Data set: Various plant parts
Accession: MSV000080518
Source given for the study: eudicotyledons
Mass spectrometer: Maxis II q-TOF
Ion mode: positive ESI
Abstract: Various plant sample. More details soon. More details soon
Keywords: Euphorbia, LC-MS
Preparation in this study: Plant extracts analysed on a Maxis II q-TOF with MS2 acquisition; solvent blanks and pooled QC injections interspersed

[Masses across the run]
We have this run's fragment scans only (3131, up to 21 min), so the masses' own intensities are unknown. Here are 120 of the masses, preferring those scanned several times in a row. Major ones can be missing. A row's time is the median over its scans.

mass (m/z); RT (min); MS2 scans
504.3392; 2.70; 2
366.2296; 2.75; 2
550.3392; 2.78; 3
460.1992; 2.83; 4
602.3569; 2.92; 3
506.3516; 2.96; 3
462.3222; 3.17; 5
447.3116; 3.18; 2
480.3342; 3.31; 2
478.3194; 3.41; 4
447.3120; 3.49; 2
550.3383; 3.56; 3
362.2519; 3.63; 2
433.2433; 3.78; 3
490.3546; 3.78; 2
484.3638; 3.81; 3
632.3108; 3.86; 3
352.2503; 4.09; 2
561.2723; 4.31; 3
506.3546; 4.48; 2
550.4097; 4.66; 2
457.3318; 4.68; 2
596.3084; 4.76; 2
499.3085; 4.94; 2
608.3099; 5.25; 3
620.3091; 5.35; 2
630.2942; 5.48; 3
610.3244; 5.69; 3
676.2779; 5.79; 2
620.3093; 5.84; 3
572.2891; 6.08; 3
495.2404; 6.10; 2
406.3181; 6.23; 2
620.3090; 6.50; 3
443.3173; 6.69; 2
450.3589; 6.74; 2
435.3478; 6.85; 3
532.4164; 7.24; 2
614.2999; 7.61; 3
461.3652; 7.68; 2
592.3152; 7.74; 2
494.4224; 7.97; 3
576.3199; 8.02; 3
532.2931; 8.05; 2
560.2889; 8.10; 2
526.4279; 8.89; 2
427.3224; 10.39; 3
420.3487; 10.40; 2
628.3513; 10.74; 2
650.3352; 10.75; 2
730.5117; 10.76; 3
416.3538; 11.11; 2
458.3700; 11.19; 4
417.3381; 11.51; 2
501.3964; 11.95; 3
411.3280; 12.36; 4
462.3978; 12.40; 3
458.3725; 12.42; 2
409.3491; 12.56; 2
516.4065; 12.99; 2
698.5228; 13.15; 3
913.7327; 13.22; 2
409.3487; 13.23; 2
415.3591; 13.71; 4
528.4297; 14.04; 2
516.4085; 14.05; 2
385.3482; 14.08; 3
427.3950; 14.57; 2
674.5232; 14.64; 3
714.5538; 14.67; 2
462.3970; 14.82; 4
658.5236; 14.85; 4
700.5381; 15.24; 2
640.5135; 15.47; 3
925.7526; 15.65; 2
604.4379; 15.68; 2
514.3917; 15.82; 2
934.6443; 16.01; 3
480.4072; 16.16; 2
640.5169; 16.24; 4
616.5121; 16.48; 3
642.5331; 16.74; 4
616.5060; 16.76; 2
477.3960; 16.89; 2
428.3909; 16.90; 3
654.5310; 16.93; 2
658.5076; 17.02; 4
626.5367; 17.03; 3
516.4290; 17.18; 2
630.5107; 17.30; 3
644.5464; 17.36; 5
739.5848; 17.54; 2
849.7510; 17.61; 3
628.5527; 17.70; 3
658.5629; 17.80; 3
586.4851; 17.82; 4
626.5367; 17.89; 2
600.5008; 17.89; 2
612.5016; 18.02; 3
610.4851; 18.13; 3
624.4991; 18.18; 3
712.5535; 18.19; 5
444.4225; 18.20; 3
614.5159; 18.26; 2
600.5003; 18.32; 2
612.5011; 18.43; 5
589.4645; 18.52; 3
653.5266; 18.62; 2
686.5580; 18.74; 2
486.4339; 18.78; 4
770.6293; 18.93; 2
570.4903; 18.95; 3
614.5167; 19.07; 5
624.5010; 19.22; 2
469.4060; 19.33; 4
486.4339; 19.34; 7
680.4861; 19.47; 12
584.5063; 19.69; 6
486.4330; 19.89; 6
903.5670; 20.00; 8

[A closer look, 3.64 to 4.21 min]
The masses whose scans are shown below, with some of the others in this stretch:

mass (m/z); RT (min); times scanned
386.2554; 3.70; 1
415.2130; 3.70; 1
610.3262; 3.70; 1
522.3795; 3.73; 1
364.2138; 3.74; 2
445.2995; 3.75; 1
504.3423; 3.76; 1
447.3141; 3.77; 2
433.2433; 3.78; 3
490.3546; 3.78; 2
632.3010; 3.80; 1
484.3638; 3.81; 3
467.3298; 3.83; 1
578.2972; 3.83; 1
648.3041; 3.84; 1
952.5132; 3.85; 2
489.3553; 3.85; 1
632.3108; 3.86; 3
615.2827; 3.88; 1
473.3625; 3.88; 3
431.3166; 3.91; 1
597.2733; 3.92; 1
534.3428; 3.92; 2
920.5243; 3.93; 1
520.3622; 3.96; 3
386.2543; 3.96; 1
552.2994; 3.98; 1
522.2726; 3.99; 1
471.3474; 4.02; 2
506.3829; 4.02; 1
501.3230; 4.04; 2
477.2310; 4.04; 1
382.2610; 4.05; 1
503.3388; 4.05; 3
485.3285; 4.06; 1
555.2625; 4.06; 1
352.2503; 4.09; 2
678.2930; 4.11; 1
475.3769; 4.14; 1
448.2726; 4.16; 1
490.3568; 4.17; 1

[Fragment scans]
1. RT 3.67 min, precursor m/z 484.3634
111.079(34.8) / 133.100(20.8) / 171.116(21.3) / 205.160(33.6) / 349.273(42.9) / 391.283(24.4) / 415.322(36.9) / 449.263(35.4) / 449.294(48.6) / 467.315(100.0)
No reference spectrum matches. Formula: undetermined.

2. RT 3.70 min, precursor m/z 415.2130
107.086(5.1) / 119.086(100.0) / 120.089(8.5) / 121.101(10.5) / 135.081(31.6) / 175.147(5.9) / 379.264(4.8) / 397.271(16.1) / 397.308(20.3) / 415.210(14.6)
C24H31O6+; most likely C24H30O6 as [M+H]+. No structure assigned. Estimated probability 0.82.
Ranked candidates for C24H30O6 [M+H]+: Dimethyldibenzylidene sorbitol, Cc1ccc(C2OC3COC(c4ccc(C)c(C)c4)OC3C(C(O)CO)O2)cc1C (5%) | CCc1ccc(C2OC3COC(c4ccc(CC)cc4)OC3C(C(O)CO)O2)cc1 (5%) | not listed (90%)
Peaks: 107.086 C8H11+ | 119.086 C9H11+ | 135.081 C9H11O+ | 415.210 C24H31O6+ precursor

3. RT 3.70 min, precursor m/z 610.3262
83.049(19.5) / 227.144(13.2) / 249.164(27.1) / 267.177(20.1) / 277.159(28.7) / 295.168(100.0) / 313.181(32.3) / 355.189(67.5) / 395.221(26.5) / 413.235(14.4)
Tentative composition C31H48NO11+. Estimated probability 0.75.
Peaks: 83.049 C5H7O+ | 227.144 C16H19O+ | 249.164 C19H21+ | 277.159 C20H21O+ | 295.168 C20H23O2+ | 313.181 C20H25O3+ | 355.189 C22H27O4+ | 413.235 C28H31NO2+•

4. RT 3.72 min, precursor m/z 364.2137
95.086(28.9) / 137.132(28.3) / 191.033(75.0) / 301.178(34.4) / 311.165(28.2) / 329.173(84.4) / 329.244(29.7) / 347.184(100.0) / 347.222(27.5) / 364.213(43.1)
Likely metal adduct ion. Estimated probability 0.55.

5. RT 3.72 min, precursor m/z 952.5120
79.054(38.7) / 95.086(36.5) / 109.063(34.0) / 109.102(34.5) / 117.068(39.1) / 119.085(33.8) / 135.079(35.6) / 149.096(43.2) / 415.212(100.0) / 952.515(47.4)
Tentative composition C45H78NO20+. This scan alone may not settle the call.

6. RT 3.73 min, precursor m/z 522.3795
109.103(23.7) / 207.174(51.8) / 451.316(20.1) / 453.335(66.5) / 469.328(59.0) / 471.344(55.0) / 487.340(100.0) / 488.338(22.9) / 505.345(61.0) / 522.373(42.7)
Ion formula C30H52NO6+; adduct and structure open.

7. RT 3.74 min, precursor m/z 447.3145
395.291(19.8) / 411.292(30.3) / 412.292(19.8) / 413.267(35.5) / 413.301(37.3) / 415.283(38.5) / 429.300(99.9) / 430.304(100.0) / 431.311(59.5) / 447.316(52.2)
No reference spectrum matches. Formula: undetermined. Mass differences fit H2O to 429.300, 2 H2O to 411.292.

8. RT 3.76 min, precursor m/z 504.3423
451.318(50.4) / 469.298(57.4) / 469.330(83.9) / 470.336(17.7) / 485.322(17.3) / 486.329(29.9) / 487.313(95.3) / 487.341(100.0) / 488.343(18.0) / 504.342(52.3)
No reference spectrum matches. Formula candidates: C26H47N3NaO5+ 0.61; C24H52NNaO6P+ 0.16. If right, neutral C26H47N3O5, [M+Na]+. If C26H47N3NaO5+: fragment formulas: 487.313 C26H44N2NaO5+, 486.329 C26H45N3NaO4+, 451.318 C25H43N2O5+. Mass differences fit NH3 to 487.313, H2O to 486.329.

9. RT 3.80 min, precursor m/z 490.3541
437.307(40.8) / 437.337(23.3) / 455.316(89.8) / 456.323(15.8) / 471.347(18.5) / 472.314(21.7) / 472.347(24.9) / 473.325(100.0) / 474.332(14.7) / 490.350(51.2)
C29H48NO5+; most likely C29H44O5 as [M+NH4]+. No structure assigned. Estimated probability 0.84.
Peaks: 437.307 C29H41O3+ (loss of 2 H2O + NH3) | 455.316 C29H43O4+ (loss of H2O + NH3) | 456.323 C29H44O4+• | 473.325 C29H45O5+ (loss of NH3) | 474.332 C29H46O5+• | 490.350 C29H48NO5+ precursor

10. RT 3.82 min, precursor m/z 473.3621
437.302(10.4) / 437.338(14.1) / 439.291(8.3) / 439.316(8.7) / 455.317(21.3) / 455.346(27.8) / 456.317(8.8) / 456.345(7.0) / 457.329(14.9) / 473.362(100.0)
Ion formula C30H49O4+; adduct and structure open. This scan alone may not settle the call.

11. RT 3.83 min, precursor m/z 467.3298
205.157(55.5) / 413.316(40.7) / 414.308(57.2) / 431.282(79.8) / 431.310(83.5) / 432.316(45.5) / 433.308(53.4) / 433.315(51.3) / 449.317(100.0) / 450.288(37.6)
Tentative composition C27H48O4P+.

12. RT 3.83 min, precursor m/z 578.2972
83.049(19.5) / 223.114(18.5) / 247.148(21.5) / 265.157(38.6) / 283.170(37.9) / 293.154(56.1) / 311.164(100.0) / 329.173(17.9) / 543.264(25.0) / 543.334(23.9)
Tentative composition C30H44NO10+. Estimated probability 0.57.
Peaks: 83.049 C5H7O+ | 247.148 C19H19+ | 283.170 C19H23O2+ | 293.154 C20H21O2+ | 311.164 C20H23O3+ | 329.173 C20H25O4+

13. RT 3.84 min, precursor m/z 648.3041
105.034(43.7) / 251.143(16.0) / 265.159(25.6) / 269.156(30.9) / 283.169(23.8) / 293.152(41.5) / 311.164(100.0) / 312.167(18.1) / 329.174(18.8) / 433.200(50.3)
C33H46NO12+; most likely C33H42O12 as [M+NH4]+. No structure assigned. Estimated probability 0.87.
Ranked candidates for C33H42O12 [M+NH4]+: CC(=O)OC1CC2(C(C)(C)O)C(=C1C)C(O)C(OC(=O)c1ccccc1)C1(C)C(OC(C)=O)CC(O)C3(OC(C)=O)COC2C31 (28%) | tasumatrol G, CC(=O)OC1CC(OC(C)=O)C2(C)C(OC(C)=O)C(O)C3=C(C)C(O)CC3(C(C)(C)O)C3OCC1(OC(=O)c1ccccc1)C32 (18%) | CC(=O)OC1CC2OCC2(OC(C)=O)C2C(OC(C)=O)C3(C(C)(C)O)CC(O)C(C)=C3C(O)C(OC(=O)c3ccccc3)C12C (5%) | CC(=O)OC1CC2OCC2(OC(C)=O)C2C(OC(C)=O)C3(C(C)(C)O)CC(O)C(C)=C3C(OC(=O)c3ccccc3)C(O)C12C (3%) | not listed (46%)
Peaks: 105.034 C7H5O+ | 251.143 C18H19O+ | 265.159 C19H21O+ | 283.169 C19H23O2+ | 293.152 C20H21O2+ | 311.164 C20H23O3+ | 329.174 C20H25O4+

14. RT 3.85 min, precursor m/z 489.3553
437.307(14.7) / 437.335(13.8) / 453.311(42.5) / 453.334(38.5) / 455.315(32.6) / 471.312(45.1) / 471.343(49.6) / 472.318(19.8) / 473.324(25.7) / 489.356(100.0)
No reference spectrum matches. Formula: undetermined. Mass differences fit H2O to 471.343, 2 H2O to 453.334.

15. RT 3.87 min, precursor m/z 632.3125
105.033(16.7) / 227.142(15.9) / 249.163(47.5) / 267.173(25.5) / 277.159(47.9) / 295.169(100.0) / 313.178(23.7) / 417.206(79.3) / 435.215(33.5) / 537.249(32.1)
C33H46NO11+; most likely C33H42O11 as [M+NH4]+. No structure assigned. Estimated probability 0.99.
Peaks: 105.033 C7H5O+ | 227.142 C16H19O+ | 249.163 C19H21+ | 267.173 C19H23O+ | 277.159 C20H21O+ | 295.169 C20H23O2+ | 313.178 C20H25O3+ | 435.215 C27H31O5+ | 537.249 C31H37O8+

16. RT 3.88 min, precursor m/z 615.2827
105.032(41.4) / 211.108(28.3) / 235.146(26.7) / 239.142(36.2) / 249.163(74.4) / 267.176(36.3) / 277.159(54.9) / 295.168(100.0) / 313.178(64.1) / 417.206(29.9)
Comes out with scan 15, and the two masses fit one molecule, C33H42O11, as [M+NH4]+ there and [M+H]+ here. The ion is then C33H43O11+.
Peaks: 239.142 C17H19O+ | 249.163 C19H21+ | 277.159 C20H21O+ | 295.168 C20H23O2+ | 313.178 C20H25O3+ | 417.206 C27H29O4+

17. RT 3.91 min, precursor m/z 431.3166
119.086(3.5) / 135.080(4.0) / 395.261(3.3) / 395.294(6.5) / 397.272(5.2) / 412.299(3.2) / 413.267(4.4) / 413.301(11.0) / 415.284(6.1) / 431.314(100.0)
Ion formula C27H43O4+; adduct and structure open.

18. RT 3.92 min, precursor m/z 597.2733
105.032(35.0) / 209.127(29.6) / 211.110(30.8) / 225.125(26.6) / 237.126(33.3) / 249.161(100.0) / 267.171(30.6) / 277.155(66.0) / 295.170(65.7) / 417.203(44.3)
Appears at about the same time as scan 15, and together they fit one molecule, C33H42O11, as [M+NH4]+ there and [M+H-H2O]+ here. The ion is then C33H41O10+.

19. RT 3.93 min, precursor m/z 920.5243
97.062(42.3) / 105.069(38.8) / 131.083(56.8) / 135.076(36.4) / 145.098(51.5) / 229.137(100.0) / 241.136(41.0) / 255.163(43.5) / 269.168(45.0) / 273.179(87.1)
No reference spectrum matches. Formula: undetermined. Low-mass fragments fit 105.069 C8H9+.

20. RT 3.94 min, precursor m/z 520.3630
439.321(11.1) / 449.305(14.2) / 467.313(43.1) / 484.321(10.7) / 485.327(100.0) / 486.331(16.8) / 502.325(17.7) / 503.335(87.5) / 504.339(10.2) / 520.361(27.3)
Tentative composition C30H50NO6+. This scan alone may not settle the call. Estimated probability 0.63.
Peaks: 439.321 C29H43O3+ | 449.305 C30H41O3+ | 467.313 C30H43O4+ (loss of 2 H2O + NH3) | 484.321 C30H44O5+• | 485.327 C30H45O5+ (loss of H2O + NH3) | 503.335 C30H47O6+ (loss of NH3) | 520.361 C30H50NO6+ precursor

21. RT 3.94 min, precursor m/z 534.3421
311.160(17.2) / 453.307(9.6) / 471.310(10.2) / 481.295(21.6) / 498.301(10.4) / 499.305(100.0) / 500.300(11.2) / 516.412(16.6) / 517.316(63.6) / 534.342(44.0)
Tentative composition C30H48NO7+. This scan alone may not settle the call. Estimated probability 0.83.
Peaks: 471.310 C29H43O5+ (loss of CH5NO2) | 481.295 C30H41O5+ (loss of 2 H2O + NH3) | 499.305 C30H43O6+ (loss of H2O + NH3) | 500.300 C29H42NO6+ | 517.316 C30H45O7+ (loss of NH3) | 534.342 C30H48NO7+ precursor

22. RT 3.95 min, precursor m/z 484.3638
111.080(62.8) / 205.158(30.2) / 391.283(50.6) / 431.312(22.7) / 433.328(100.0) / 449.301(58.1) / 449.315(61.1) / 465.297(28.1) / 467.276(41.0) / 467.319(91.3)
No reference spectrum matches. Formula: undetermined.

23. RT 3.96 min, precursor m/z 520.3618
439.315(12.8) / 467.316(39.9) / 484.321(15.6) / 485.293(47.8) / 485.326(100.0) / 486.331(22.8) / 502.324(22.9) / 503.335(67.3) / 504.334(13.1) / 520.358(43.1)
Tentative composition C30H50NO6+. This scan alone may not settle the call. Estimated probability 0.53.
Peaks: 467.316 C30H43O4+ (loss of 2 H2O + NH3) | 485.326 C30H45O5+ (loss of H2O + NH3) | 503.335 C30H47O6+ (loss of NH3) | 504.334 C29H46NO6+ (loss of CH4) | 520.358 C30H50NO6+ precursor

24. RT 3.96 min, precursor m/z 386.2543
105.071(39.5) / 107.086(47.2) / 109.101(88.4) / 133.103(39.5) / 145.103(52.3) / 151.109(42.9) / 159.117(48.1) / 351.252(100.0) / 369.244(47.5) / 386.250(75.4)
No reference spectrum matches. Formula: undetermined. Low-mass fragments fit 159.117 C12H15+, 109.101 C8H13+, 107.086 C8H11+.

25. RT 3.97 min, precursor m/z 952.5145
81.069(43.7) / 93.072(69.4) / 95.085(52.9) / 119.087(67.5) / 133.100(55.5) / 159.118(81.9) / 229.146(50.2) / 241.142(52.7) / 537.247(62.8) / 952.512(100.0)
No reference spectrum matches. Formula: undetermined. Low-mass fragments fit 95.085 C7H11+.

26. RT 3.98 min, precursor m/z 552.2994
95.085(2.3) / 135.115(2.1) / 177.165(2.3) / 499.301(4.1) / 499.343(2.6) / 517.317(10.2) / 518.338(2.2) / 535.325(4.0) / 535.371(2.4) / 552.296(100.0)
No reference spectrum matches. Formula: undetermined.

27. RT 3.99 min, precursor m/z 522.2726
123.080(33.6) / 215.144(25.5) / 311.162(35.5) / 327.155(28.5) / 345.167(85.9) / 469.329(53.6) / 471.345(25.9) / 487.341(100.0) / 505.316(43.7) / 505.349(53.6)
Tentative composition C27H40NO9+.

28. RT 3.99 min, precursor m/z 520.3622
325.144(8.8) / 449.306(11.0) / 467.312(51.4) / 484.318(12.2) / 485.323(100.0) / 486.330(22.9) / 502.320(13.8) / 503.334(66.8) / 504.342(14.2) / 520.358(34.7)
Tentative composition C30H50NO6+. This scan alone may not settle the call.

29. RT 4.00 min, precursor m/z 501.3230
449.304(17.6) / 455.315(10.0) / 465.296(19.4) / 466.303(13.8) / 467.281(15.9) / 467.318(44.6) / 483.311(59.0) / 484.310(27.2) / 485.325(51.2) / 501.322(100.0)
Ion formula C30H45O6+; adduct and structure open.

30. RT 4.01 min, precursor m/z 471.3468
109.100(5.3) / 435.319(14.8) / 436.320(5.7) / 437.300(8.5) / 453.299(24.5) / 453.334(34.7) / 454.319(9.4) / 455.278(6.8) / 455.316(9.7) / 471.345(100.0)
Ion formula C30H47O4+; adduct and structure open. This scan alone may not settle the call.

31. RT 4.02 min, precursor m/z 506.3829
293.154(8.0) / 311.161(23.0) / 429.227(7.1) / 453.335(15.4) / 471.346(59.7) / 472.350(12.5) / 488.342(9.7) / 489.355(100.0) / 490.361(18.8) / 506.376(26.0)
Tentative composition C30H52NO5+. This scan alone may not settle the call. Estimated probability 0.69.
Peaks: 453.335 C30H45O3+ (loss of 2 H2O + NH3) | 471.346 C30H47O4+ (loss of H2O + NH3) | 489.355 C30H49O5+ (loss of NH3)

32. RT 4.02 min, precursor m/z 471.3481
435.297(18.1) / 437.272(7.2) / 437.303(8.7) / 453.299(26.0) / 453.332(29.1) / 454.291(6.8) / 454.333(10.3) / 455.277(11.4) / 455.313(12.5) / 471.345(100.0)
Tentative composition C30H47O4+.

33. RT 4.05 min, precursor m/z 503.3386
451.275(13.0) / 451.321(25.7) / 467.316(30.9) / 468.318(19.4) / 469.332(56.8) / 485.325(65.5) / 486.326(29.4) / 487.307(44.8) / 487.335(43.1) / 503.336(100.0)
Tentative composition C30H47O6+.

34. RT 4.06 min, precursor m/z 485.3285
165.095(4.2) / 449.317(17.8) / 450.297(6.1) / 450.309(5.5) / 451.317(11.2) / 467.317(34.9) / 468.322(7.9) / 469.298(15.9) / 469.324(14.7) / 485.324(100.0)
Tentative composition C30H45O5+.

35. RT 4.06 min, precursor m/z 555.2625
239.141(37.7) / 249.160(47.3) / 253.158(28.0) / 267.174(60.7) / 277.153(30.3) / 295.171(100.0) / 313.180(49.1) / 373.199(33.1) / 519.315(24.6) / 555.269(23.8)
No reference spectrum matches. Formula: undetermined.

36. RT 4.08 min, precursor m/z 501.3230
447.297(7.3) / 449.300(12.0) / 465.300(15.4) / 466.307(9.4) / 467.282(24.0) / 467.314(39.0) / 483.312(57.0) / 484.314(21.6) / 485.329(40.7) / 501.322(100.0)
Tentative composition C30H45O6+.

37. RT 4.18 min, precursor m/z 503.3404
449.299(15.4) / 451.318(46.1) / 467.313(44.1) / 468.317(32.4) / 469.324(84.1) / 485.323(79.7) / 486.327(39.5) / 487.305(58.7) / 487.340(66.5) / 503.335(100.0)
Ion formula C30H47O6+; adduct and structure open. This scan alone may not settle the call.

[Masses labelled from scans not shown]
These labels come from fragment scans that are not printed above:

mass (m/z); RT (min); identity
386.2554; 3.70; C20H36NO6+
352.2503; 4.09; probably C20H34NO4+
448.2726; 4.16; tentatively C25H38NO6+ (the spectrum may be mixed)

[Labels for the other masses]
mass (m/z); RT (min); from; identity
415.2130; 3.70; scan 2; probably C24H30O6 [M+H]+
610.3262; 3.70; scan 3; tentatively C31H48NO11+
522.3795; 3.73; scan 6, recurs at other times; probably C30H52NO6+ (perhaps background, or a peak's tail)
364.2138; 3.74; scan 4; probably a metal adduct ion
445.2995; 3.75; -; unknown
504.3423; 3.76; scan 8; unknown
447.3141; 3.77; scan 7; unknown
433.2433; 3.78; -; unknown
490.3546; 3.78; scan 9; probably C29H44O5 [M+NH4]+
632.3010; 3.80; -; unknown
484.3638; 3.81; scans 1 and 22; unknown
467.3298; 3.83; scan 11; tentatively C27H48O4P+
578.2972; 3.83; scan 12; tentatively C30H44NO10+
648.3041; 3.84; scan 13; probably C33H42O12 [M+NH4]+
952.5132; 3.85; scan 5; tentatively C45H78NO20+
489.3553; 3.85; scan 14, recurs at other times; unknown (perhaps background, or a peak's tail)
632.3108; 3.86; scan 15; probably C33H42O11 [M+NH4]+
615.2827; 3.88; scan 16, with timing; probably [M+H]+ of the molecule that gives 632.3108 (C33H42O11)
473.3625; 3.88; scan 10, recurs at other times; probably C30H49O4+ (perhaps background, or a peak's tail)
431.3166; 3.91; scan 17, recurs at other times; probably C27H43O4+ (perhaps background, or a peak's tail)
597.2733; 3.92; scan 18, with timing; probably [M+H-H2O]+ of the molecule that gives 632.3108 (C33H42O11)
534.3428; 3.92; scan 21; tentatively C30H48NO7+
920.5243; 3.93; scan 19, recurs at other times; unknown (perhaps background, or a peak's tail)
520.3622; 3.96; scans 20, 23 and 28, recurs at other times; tentatively C30H50NO6+ (perhaps background, or a peak's tail)
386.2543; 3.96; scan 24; unknown
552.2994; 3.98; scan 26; unknown
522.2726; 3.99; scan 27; tentatively C27H40NO9+
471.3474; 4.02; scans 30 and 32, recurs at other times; probably C30H47O4+ (perhaps background, or a peak's tail)
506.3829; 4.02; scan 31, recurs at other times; tentatively C30H52NO5+ (perhaps background, or a peak's tail)
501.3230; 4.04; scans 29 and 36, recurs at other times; probably C30H45O6+ (perhaps background, or a peak's tail)
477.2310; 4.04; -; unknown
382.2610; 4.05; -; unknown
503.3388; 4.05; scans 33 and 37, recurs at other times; tentatively C30H47O6+ (perhaps background, or a peak's tail)
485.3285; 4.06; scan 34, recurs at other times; tentatively C30H45O5+ (perhaps background, or a peak's tail)
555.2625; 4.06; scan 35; unknown
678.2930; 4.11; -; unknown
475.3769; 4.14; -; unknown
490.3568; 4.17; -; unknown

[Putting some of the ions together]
- At 3.86 min, 3 masses probably come from one molecule, C33H42O11: 632.3108 [M+NH4]+, 615.2827 [M+H]+ and 597.2733 [M+H-H2O]+.